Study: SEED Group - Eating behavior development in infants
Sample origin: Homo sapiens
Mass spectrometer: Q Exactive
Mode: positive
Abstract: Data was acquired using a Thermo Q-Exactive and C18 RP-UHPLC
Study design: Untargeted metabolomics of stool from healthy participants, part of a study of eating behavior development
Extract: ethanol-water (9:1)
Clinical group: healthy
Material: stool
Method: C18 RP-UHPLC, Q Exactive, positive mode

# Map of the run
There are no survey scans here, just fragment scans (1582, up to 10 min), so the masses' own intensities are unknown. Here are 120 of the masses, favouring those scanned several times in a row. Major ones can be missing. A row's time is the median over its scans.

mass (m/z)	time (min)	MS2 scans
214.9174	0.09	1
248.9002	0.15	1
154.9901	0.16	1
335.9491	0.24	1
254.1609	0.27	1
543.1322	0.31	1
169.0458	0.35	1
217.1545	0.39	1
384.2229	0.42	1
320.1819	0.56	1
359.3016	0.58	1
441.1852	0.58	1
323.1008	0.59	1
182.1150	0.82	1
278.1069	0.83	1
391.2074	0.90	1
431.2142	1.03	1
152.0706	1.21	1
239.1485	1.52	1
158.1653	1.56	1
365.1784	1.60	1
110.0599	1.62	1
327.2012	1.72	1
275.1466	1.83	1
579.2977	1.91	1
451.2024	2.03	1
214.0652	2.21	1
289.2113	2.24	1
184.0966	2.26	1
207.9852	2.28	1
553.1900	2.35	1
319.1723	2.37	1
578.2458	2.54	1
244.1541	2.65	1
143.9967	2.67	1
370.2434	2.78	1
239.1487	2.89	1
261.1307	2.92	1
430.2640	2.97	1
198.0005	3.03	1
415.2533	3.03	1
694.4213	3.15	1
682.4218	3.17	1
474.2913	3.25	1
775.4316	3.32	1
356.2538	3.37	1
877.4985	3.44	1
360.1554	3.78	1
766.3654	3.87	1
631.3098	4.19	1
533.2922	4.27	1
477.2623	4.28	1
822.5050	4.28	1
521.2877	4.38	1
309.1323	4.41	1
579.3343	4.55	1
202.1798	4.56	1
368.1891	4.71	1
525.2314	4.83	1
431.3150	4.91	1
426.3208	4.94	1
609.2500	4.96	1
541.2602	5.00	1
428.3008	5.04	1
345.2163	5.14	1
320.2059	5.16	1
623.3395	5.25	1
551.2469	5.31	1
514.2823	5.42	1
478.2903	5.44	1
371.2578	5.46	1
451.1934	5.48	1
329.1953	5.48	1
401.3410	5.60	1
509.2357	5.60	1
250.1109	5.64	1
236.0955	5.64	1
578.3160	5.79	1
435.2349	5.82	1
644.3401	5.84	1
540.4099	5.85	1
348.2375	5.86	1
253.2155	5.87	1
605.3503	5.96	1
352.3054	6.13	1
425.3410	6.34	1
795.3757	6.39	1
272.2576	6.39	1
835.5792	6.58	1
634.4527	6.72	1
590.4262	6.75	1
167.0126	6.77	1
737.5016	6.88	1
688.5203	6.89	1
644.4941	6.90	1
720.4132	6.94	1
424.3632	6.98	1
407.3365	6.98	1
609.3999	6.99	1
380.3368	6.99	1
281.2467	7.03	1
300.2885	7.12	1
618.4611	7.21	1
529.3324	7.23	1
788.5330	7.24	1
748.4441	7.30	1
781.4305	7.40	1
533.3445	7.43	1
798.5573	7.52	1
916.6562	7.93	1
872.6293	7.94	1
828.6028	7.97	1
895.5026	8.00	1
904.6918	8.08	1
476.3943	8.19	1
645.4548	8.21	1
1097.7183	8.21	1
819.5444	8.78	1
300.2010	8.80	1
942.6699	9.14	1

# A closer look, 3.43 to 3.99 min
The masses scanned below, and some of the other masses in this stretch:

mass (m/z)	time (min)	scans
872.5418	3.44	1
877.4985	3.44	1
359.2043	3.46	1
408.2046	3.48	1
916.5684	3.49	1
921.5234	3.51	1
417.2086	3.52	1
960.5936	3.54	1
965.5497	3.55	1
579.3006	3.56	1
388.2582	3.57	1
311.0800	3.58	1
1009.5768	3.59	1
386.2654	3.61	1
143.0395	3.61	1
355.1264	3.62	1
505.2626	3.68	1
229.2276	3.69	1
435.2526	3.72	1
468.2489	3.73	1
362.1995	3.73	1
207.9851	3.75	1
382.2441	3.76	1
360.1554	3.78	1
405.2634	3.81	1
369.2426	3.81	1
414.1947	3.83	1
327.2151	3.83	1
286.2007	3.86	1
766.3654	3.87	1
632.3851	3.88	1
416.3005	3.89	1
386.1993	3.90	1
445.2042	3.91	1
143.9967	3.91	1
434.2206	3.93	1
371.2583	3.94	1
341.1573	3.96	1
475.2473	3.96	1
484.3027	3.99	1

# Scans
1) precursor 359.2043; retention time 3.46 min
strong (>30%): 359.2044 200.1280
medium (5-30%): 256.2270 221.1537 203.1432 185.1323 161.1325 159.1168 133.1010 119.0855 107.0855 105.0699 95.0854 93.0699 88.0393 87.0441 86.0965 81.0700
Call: By mass alone: 161.1325 C12H17+, 159.1168 C12H15+, 119.0855 C9H11+, 107.0855 C8H11+, 105.0699 C8H9+, 95.0854 C7H11+, 93.0699 C7H9+, 88.0393 C3H6NO2+, 87.0441 C4H7O2+, 86.0965 C5H12N+, 81.0700 C6H9+. Often a marker: 86.0965 (leucine or isoleucine immonium); isomers are possible.

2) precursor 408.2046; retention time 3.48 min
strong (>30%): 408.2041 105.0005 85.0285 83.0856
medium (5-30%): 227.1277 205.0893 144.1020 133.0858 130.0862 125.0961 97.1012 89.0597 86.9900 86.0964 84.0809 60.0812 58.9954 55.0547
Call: Tentative formulas, best first: C18H34NO7S+ 0.71. If C18H34NO7S+: assigned product ions: 227.1277 C12H19O4+, 205.0893 C9H17O3S+, 125.0961 C8H13O+, 105.0005 C3H5O2S+, 97.1012 C7H13+, 89.0597 C4H9O2+, 86.9900 C3H3OS+, 85.0285 C4H5O2+, 83.0856 C6H11+, 58.9954 C2H3S+, 55.0547 C4H7+.

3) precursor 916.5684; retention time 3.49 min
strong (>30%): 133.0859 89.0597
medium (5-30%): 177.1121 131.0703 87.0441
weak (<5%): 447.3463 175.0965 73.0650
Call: Likely OCCOCCOCCOCCOCCOCCOCCOCCOCCOCCOCCOCCOCCOCCOCCOCCOCCOCCOCCOCCO (C40H82O21, [M+NH4]+). Confidence 0.77. Class: Organooxygen compounds.
Assigned peaks:
- m/z 87.0441 C4H7O2+
- m/z 89.0597 C4H9O2+ from *CCOCCO
- m/z 131.0703 C6H11O3+
- m/z 177.1121 C8H17O4+ from *CCOCCOCCOCCO
Possible structures for C40H82O21 [M+NH4]+ (probability):
- OCCOCCOCCOCCOCCOCCOCCOCCOCCOCCOCCOCCOCCOCCOCCOCCOCCOCCOCCOCCO: 0.77
- none of these: 0.23

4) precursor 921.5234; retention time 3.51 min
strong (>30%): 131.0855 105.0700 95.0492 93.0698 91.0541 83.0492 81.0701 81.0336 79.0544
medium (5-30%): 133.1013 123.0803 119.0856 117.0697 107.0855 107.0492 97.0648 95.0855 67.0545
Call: Comes out with scan 3, and the two masses fit one molecule, C40H82O21, as [M+NH4]+ there and [M+Na]+ here. [M+Na]+ of C40H82O21; best candidate, uncertain: OCCOCCOCCOCCOCCOCCOCCOCCOCCOCCOCCOCCOCCOCCOCCOCCOCCOCCOCCOCCO. A better scan would help confirm this. Confidence 0.60.
Assigned peaks:
- m/z 67.0545 C5H7+
- m/z 79.0544 C6H7+
- m/z 81.0336 C5H5O+
- m/z 81.0701 C6H9+
- m/z 83.0492 C5H7O+
- m/z 91.0541 C7H7+
- m/z 93.0698 C7H9+
- m/z 95.0492 C6H7O+
- m/z 95.0855 C7H11+
- m/z 97.0648 C6H9O+
- m/z 105.0700 C8H9+
- m/z 107.0492 C7H7O+
- m/z 107.0855 C8H11+
- m/z 117.0697 C9H9+
- m/z 119.0856 C9H11+
- m/z 123.0803 C8H11O+
- m/z 131.0855 C10H11+
Possible structures for C40H82O21 [M+Na]+ (probability):
- OCCOCCOCCOCCOCCOCCOCCOCCOCCOCCOCCOCCOCCOCCOCCOCCOCCOCCOCCOCCO: 0.60
- none of these: 0.40

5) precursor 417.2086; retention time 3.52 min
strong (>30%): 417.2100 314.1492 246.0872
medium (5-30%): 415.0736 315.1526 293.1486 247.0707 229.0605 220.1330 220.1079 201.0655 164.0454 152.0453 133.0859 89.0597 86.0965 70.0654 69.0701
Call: C18H34NaO9+; most likely C18H34O9 as [M+Na]+. No structure assigned. This ion alone may not settle the call. Confidence 0.74.
Assigned peaks:
- m/z 69.0701 C5H9+
- m/z 89.0597 C4H9O2+
- m/z 417.2100 C18H34NaO9+ (precursor)

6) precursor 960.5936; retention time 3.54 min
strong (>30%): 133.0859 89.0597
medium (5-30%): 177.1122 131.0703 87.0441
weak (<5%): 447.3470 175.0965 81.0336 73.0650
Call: Likely OCCOCCOCCOCCOCCOCCOCCOCCOCCOCCOCCOCCOCCOCCOCCOCCOCCOCCOCCOCCOCCO (C42H86O22, [M+NH4]+). Confidence 0.72. Class: Organooxygen compounds. A better scan would help confirm this.
Assigned peaks:
- m/z 81.0336 C5H5O+
- m/z 87.0441 C4H7O2+
- m/z 89.0597 C4H9O2+ from *CCOCCO
- m/z 131.0703 C6H11O3+
- m/z 177.1122 C8H17O4+ from *CCOCCOCCOCCO
- m/z 447.3470 C28H47O4+
Possible structures for C42H86O22 [M+NH4]+ (probability):
- OCCOCCOCCOCCOCCOCCOCCOCCOCCOCCOCCOCCOCCOCCOCCOCCOCCOCCOCCOCCOCCO: 0.72
- none of these: 0.28

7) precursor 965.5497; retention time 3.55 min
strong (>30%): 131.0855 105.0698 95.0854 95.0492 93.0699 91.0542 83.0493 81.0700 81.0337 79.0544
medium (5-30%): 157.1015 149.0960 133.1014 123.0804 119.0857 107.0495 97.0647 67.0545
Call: Appears at about the same time as scan 6, and together they fit one molecule, C42H86O22, as [M+NH4]+ there and [M+Na]+ here. Going by this scan only: C44H85O22+; most likely C22H42O11 as [2M+H]+. No structure assigned. This ion alone may not settle the call. Confidence 0.75.
Assigned peaks:
- m/z 67.0545 C5H7+
- m/z 79.0544 C6H7+
- m/z 81.0337 C5H5O+
- m/z 81.0700 C6H9+
- m/z 83.0493 C5H7O+
- m/z 91.0542 C7H7+
- m/z 93.0699 C7H9+
- m/z 95.0492 C6H7O+
- m/z 95.0854 C7H11+
- m/z 97.0647 C6H9O+
- m/z 105.0698 C8H9+
- m/z 107.0495 C7H7O+
- m/z 119.0857 C9H11+
- m/z 123.0804 C8H11O+
- m/z 131.0855 C10H11+
- m/z 149.0960 C10H13O+
- m/z 157.1015 C12H13+

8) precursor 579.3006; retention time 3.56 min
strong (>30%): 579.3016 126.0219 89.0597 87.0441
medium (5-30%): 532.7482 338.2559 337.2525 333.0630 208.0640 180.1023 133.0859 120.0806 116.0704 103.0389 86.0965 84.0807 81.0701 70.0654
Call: By mass alone: 120.0806 C8H10N+, 116.0704 C5H10NO2+, 103.0389 C4H7O3+, 89.0597 C4H9O2+, 87.0441 C4H7O2+, 86.0965 C5H12N+, 84.0807 C5H10N+, 81.0701 C6H9+, 70.0654 C4H8N+. Often a marker: 89.0597 (polyethylene glycol unit), 86.0965 (leucine or isoleucine immonium), 84.0807 (lysine or pipecolate immonium); isomers are possible.

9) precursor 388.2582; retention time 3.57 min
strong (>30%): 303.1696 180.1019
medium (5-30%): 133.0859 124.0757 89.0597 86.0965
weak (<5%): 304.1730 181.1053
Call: Tentative formulas, best first: C22H34N3O3+ 0.29. By mass alone: 89.0597 C4H9O2+, 86.0965 C5H12N+.

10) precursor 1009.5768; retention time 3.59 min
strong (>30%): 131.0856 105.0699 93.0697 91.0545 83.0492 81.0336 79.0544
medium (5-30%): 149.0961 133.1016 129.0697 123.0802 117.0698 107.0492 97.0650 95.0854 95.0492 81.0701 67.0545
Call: [M+Na]+ of C44H90O23; best candidate, uncertain: OCCOCCOCCOCCOCCOCCOCCOCCOCCOCCOCCOCCOCCOCCOCCOCCOCCOCCOCCOCCOCCOCCO. This ion alone may not settle the call. Confidence 0.64.
Assigned peaks:
- m/z 67.0545 C5H7+
- m/z 79.0544 C6H7+
- m/z 81.0336 C5H5O+
- m/z 81.0701 C6H9+
- m/z 83.0492 C5H7O+
- m/z 91.0545 C7H7+
- m/z 93.0697 C7H9+
- m/z 95.0492 C6H7O+
- m/z 95.0854 C7H11+
- m/z 97.0650 C6H9O+
- m/z 105.0699 C8H9+
- m/z 107.0492 C7H7O+
- m/z 117.0698 C9H9+
- m/z 123.0802 C8H11O+
- m/z 129.0697 C10H9+
- m/z 131.0856 C10H11+
- m/z 149.0961 C10H13O+

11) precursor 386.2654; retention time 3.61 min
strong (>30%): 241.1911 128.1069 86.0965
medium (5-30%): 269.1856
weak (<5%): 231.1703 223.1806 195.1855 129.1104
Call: C19H36N3O5+; most likely C19H35N3O5 as [M+H]+. No structure assigned. Confidence 0.75. Class: Carboxylic acids and derivatives.
Assigned peaks:
- m/z 86.0965 C5H12N+
- m/z 128.1069 C7H14NO+
- m/z 231.1703 C11H23N2O3+
- m/z 241.1911 C13H25N2O2+
- m/z 269.1856 C14H25N2O3+

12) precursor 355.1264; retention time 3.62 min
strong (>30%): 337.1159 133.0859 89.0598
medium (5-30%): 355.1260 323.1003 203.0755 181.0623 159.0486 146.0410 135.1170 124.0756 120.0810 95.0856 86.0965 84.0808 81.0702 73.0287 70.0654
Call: Tentative formulas, best first: C17H20N2NaO5+ 0.19. Neutral losses: H2O to 337.1159, CH4O to 323.1003. By mass alone: 135.1170 C10H15+, 120.0810 C8H10N+, 95.0856 C7H11+, 89.0598 C4H9O2+, 86.0965 C5H12N+, 84.0808 C5H10N+, 81.0702 C6H9+, 73.0287 C3H5O2+, 70.0654 C4H8N+. Often a marker: 89.0598 (polyethylene glycol unit), 86.0965 (leucine or isoleucine immonium), 84.0808 (lysine or pipecolate immonium); isomers are possible.

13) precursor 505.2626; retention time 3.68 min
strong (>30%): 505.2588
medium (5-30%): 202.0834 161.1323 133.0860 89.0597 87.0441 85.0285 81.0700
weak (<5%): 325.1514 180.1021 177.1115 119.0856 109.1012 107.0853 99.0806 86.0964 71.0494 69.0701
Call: By mass alone: 161.1323 C12H17+, 119.0856 C9H11+, 109.1012 C8H13+, 107.0853 C8H11+, 99.0806 C6H11O+, 89.0597 C4H9O2+, 87.0441 C4H7O2+, 86.0964 C5H12N+, 85.0285 C4H5O2+, 81.0700 C6H9+, 71.0494 C4H7O+, 69.0701 C5H9+. Often a marker: 89.0597 (polyethylene glycol unit); isomers are possible.

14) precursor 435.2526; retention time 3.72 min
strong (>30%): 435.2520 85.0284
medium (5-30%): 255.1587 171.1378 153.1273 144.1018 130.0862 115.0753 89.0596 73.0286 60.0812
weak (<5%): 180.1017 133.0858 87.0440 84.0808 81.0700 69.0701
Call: Tentative formulas, best first: C20H39N2O6S+ 0.13. By mass alone: 89.0596 C4H9O2+, 85.0284 C4H5O2+, 73.0286 C3H5O2+, 60.0812 C3H10N+. Often a marker: 85.0284 (the acylcarnitine marker); isomers are possible.

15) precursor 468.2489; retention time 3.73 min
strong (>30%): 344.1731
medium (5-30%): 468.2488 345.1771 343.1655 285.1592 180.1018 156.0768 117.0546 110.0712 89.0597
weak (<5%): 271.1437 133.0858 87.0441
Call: Best ion formula, uncertain: C26H34N3O5+. A better scan would help confirm this. Confidence 0.67.
Assigned peaks:
- m/z 110.0712 C5H8N3+
- m/z 117.0546 C5H9O3+
- m/z 156.0768 C6H10N3O2+
- m/z 180.1018 C10H14NO2+
- m/z 285.1592 C17H21N2O2+
- m/z 343.1655 C19H23N2O4+
- m/z 344.1731 C19H24N2O4+•
- m/z 468.2488 C26H34N3O5+ (precursor)

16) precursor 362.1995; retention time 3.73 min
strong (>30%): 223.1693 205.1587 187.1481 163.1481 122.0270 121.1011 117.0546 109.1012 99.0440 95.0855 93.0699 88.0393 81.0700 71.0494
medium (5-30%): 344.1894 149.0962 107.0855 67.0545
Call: C17H32NO5S+; most likely C17H31NO5S as [M+H]+. No structure assigned. Confidence 0.78.
Assigned peaks:
- m/z 67.0545 C5H7+
- m/z 71.0494 C4H7O+
- m/z 81.0700 C6H9+
- m/z 88.0393 C3H6NO2+
- m/z 93.0699 C7H9+
- m/z 95.0855 C7H11+
- m/z 99.0440 C5H7O2+
- m/z 107.0855 C8H11+
- m/z 109.1012 C8H13+
- m/z 117.0546 C5H9O3+
- m/z 121.1011 C9H13+
- m/z 122.0270 C3H8NO2S+
- m/z 149.0962 C10H13O+
- m/z 163.1481 C12H19+
- m/z 187.1481 C14H19+
- m/z 205.1587 C14H21O+
- m/z 223.1693 C14H23O2+
- m/z 344.1894 C17H30NO4S+ (H2O lost)

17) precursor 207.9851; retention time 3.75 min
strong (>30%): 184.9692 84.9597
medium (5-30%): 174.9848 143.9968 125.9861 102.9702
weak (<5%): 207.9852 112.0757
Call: Reads as inorganic or metal-containing ion. Confidence 0.80.

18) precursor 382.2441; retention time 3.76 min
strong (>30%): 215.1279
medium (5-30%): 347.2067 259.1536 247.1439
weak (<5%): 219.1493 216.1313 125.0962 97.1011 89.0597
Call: Neutral losses: H2O + NH3 to 347.2067.

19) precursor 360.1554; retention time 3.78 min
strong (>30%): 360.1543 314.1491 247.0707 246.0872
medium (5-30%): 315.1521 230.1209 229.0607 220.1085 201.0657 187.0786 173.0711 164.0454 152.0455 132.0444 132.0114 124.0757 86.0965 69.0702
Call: C18H22N3O5+; most likely C18H21N3O5 as [M+H]+. No structure assigned. Confidence 0.79. Class: Carboxylic acids and derivatives.
Assigned peaks:
- m/z 69.0702 C5H9+
- m/z 86.0965 C5H12N+
- m/z 124.0757 C7H10NO+
- m/z 132.0444 C8H6NO+
- m/z 152.0455 C6H6N3O2+
- m/z 164.0454 C7H6N3O2+
- m/z 173.0711 C10H9N2O+
- m/z 201.0657 C11H9N2O2+
- m/z 220.1085 C11H14N3O2+
- m/z 229.0607 C12H9N2O3+
- m/z 246.0872 C12H12N3O3+
- m/z 247.0707 C12H11N2O4+
- m/z 314.1491 C17H20N3O3+ (CH2O2 lost)
- m/z 360.1543 C18H22N3O5+ (precursor)
Possible structures for C18H21N3O5 [M+H]+ (probability):
- CCC(C)C(NC(=O)c1cc(OC)c(O)c(-c2ccccn2)n1)C(=O)O (in silico): 0.12
- CCC(C)C(NC(=O)c1nn(-c2cccc(C)c2)c(=O)cc1O)C(=O)O: 0.12
- none of these: 0.76

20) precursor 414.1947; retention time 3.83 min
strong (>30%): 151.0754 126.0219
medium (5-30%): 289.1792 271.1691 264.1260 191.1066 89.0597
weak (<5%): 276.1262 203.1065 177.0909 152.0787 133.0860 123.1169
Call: C20H32NO6S+; most likely C20H31NO6S as [M+H]+. No structure assigned. Confidence 0.98. Class: Benzopyrans.
Assigned peaks:
- m/z 89.0597 C4H9O2+
- m/z 126.0219 C2H8NO3S+
- m/z 151.0754 C9H11O2+
- m/z 177.0909 C11H13O2+
- m/z 191.1066 C12H15O2+
- m/z 264.1260 C11H22NO4S+
- m/z 271.1691 C18H23O2+
- m/z 276.1262 C12H22NO4S+
- m/z 289.1792 C18H25O3+
Possible structures for C20H31NO6S [M+H]+ (probability):
- Cc1c(O)cc2c(c1C)OC(C)(CCCC(C)C(=O)NCCS(=O)(=O)O)CC2 (in silico): 0.21
- none of these: 0.79

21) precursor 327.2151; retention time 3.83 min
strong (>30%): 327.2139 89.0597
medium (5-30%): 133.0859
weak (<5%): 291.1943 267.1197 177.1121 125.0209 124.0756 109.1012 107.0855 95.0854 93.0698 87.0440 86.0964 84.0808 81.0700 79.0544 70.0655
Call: Best ion formula, uncertain: C18H31O5+. A better scan would help confirm this. Confidence 0.74.
Assigned peaks:
- m/z 79.0544 C6H7+
- m/z 81.0700 C6H9+
- m/z 87.0440 C4H7O2+
- m/z 93.0698 C7H9+
- m/z 95.0854 C7H11+
- m/z 107.0855 C8H11+
- m/z 291.1943 C18H27O3+ (2 H2O lost)
- m/z 327.2139 C18H31O5+ (precursor)

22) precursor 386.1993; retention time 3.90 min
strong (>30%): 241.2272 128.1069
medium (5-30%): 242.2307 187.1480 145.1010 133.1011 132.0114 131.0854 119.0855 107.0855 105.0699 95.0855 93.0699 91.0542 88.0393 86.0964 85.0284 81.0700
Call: Best ion formula, uncertain: C19H32NO5S+. A better scan would help confirm this. Confidence 0.74.
Assigned peaks:
- m/z 81.0700 C6H9+
- m/z 85.0284 C4H5O2+
- m/z 86.0964 C5H12N+
- m/z 88.0393 C3H6NO2+
- m/z 91.0542 C7H7+
- m/z 93.0699 C7H9+
- m/z 95.0855 C7H11+
- m/z 105.0699 C8H9+
- m/z 107.0855 C8H11+
- m/z 119.0855 C9H11+
- m/z 128.1069 C7H14NO+
- m/z 131.0854 C10H11+
- m/z 132.0114 C4H6NO2S+
- m/z 145.1010 C11H13+
- m/z 187.1480 C14H19+

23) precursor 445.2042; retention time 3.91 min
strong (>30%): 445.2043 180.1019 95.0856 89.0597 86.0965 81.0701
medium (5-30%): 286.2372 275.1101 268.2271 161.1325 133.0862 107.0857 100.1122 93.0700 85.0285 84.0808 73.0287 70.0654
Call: By mass alone: 161.1325 C12H17+, 107.0857 C8H11+, 100.1122 C6H14N+, 95.0856 C7H11+, 93.0700 C7H9+, 89.0597 C4H9O2+, 86.0965 C5H12N+, 85.0285 C4H5O2+, 84.0808 C5H10N+, 81.0701 C6H9+, 73.0287 C3H5O2+, 70.0654 C4H8N+. Often a marker: 89.0597 (polyethylene glycol unit), 86.0965 (leucine or isoleucine immonium), 84.0808 (lysine or pipecolate immonium); isomers are possible.

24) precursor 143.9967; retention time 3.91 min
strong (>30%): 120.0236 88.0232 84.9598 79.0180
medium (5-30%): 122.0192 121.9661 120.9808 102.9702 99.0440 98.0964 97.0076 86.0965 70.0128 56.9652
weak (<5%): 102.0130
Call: Reads as inorganic or metal-containing ion. A better scan would help confirm this. Confidence 0.78.

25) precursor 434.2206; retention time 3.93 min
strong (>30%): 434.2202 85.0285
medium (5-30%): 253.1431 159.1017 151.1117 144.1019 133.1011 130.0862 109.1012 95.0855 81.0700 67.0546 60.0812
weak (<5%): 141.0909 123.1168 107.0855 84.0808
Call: Tentative formulas, best first: C20H36NO7S+ 0.38. By mass alone: 159.1017 C8H15O3+, 109.1012 C8H13+, 95.0855 C7H11+, 85.0285 C4H5O2+, 81.0700 C6H9+, 67.0546 C5H7+, 60.0812 C3H10N+. Often a marker: 85.0285 (the acylcarnitine marker); isomers are possible.

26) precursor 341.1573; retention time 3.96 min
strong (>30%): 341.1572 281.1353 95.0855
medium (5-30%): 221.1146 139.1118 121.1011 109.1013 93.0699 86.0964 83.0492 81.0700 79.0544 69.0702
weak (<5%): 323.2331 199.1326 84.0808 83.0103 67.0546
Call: Neutral losses: C2H4O2 to 281.1353. By mass alone: 139.1118 C9H15O+, 121.1011 C9H13+, 109.1013 C8H13+, 95.0855 C7H11+, 93.0699 C7H9+, 86.0964 C5H12N+, 84.0808 C5H10N+, 83.0492 C5H7O+, 81.0700 C6H9+, 79.0544 C6H7+, 69.0702 C5H9+, 67.0546 C5H7+.

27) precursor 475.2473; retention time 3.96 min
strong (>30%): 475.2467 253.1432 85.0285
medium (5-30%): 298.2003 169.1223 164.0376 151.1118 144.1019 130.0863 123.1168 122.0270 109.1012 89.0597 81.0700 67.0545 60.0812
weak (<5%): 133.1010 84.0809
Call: C22H39N2O7S+; most likely C22H38N2O7S as [M+H]+. No structure assigned. Confidence 0.79.
Assigned peaks:
- m/z 60.0812 C3H10N+
- m/z 67.0545 C5H7+
- m/z 81.0700 C6H9+
- m/z 84.0809 C5H10N+
- m/z 85.0285 C4H5O2+
- m/z 89.0597 C4H9O2+
- m/z 109.1012 C8H13+
- m/z 122.0270 C3H8NO2S+
- m/z 123.1168 C9H15+
- m/z 130.0863 C6H12NO2+
- m/z 144.1019 C7H14NO2+
- m/z 151.1118 C10H15O+
- m/z 164.0376 C5H10NO3S+
- m/z 169.1223 C10H17O2+
- m/z 253.1432 C14H21O4+
- m/z 298.2003 C16H28NO4+
- m/z 475.2467 C22H39N2O7S+ (precursor)
Possible structures for C22H38N2O7S [M+H]+ (probability):
- CCCCCC=CC(CC(=O)OC(CC(=O)[O-])C[N+](C)(C)C)SCC(NC(C)=O)C(=O)O (in silico): 0.15
- none of these: 0.85

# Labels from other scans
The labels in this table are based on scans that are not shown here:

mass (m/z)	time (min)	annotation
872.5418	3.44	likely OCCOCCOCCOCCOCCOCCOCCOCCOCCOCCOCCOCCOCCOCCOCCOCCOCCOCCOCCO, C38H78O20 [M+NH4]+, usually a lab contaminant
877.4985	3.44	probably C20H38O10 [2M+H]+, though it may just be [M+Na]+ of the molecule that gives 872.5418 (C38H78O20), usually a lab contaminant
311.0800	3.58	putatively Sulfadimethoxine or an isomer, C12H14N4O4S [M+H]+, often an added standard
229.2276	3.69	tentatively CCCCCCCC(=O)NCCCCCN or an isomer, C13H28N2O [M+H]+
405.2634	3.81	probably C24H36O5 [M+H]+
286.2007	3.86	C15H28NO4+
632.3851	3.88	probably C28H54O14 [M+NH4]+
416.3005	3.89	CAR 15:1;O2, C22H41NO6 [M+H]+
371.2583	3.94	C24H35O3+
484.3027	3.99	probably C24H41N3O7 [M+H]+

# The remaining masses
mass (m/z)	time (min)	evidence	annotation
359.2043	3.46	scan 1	unlabelled
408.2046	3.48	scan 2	unlabelled
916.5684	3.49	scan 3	likely OCCOCCOCCOCCOCCOCCOCCOCCOCCOCCOCCOCCOCCOCCOCCOCCOCCOCCOCCOCCO, C40H82O21 [M+NH4]+, usually a lab contaminant
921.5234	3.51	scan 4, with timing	probably [M+Na]+ of the molecule that gives 916.5684 (C40H82O21), usually a lab contaminant
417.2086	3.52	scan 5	probably C18H34O9 [M+Na]+
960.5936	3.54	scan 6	likely OCCOCCOCCOCCOCCOCCOCCOCCOCCOCCOCCOCCOCCOCCOCCOCCOCCOCCOCCOCCOCCO, C42H86O22 [M+NH4]+, usually a lab contaminant
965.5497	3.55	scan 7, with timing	probably C22H42O11 [2M+H]+, though it may just be [M+Na]+ of the molecule that gives 960.5936 (C42H86O22), usually a lab contaminant
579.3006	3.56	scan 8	unlabelled
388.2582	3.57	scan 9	unlabelled
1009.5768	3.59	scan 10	tentatively OCCOCCOCCOCCOCCOCCOCCOCCOCCOCCOCCOCCOCCOCCOCCOCCOCCOCCOCCOCCOCCOCCO, C44H90O23 [M+Na]+, usually a lab contaminant
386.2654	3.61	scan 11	probably C19H35N3O5 [M+H]+
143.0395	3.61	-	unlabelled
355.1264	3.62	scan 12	unlabelled
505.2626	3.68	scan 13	unlabelled
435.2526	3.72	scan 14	unlabelled
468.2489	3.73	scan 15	tentatively C26H34N3O5+
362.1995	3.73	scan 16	probably C17H31NO5S [M+H]+
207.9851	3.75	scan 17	probably an inorganic or metal-containing ion
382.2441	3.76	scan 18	unlabelled
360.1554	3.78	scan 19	probably C18H21N3O5 [M+H]+
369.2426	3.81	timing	probably [M+H-2H2O]+ of the molecule that gives 405.2634 (C24H36O5)
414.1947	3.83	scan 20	probably C20H31NO6S [M+H]+
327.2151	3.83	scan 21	tentatively C18H31O5+
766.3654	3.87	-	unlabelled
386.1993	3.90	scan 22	tentatively C19H32NO5S+
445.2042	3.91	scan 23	unlabelled
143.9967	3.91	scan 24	probably an inorganic or metal-containing ion
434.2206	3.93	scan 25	unlabelled
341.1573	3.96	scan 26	unlabelled
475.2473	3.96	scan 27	probably C22H38N2O7S [M+H]+

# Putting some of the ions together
- At 3.49 min, 2 masses probably come from one molecule, likely OCCOCCOCCOCCOCCOCCOCCOCCOCCOCCOCCOCCOCCOCCOCCOCCOCCOCCOCCOCCO (C40H82O21), usually a lab contaminant: 916.5684 [M+NH4]+ and 921.5234 [M+Na]+.
- At 3.81 min, 2 masses probably come from one molecule, C24H36O5: 405.2634 [M+H]+ and 369.2426 [M+H-2H2O]+.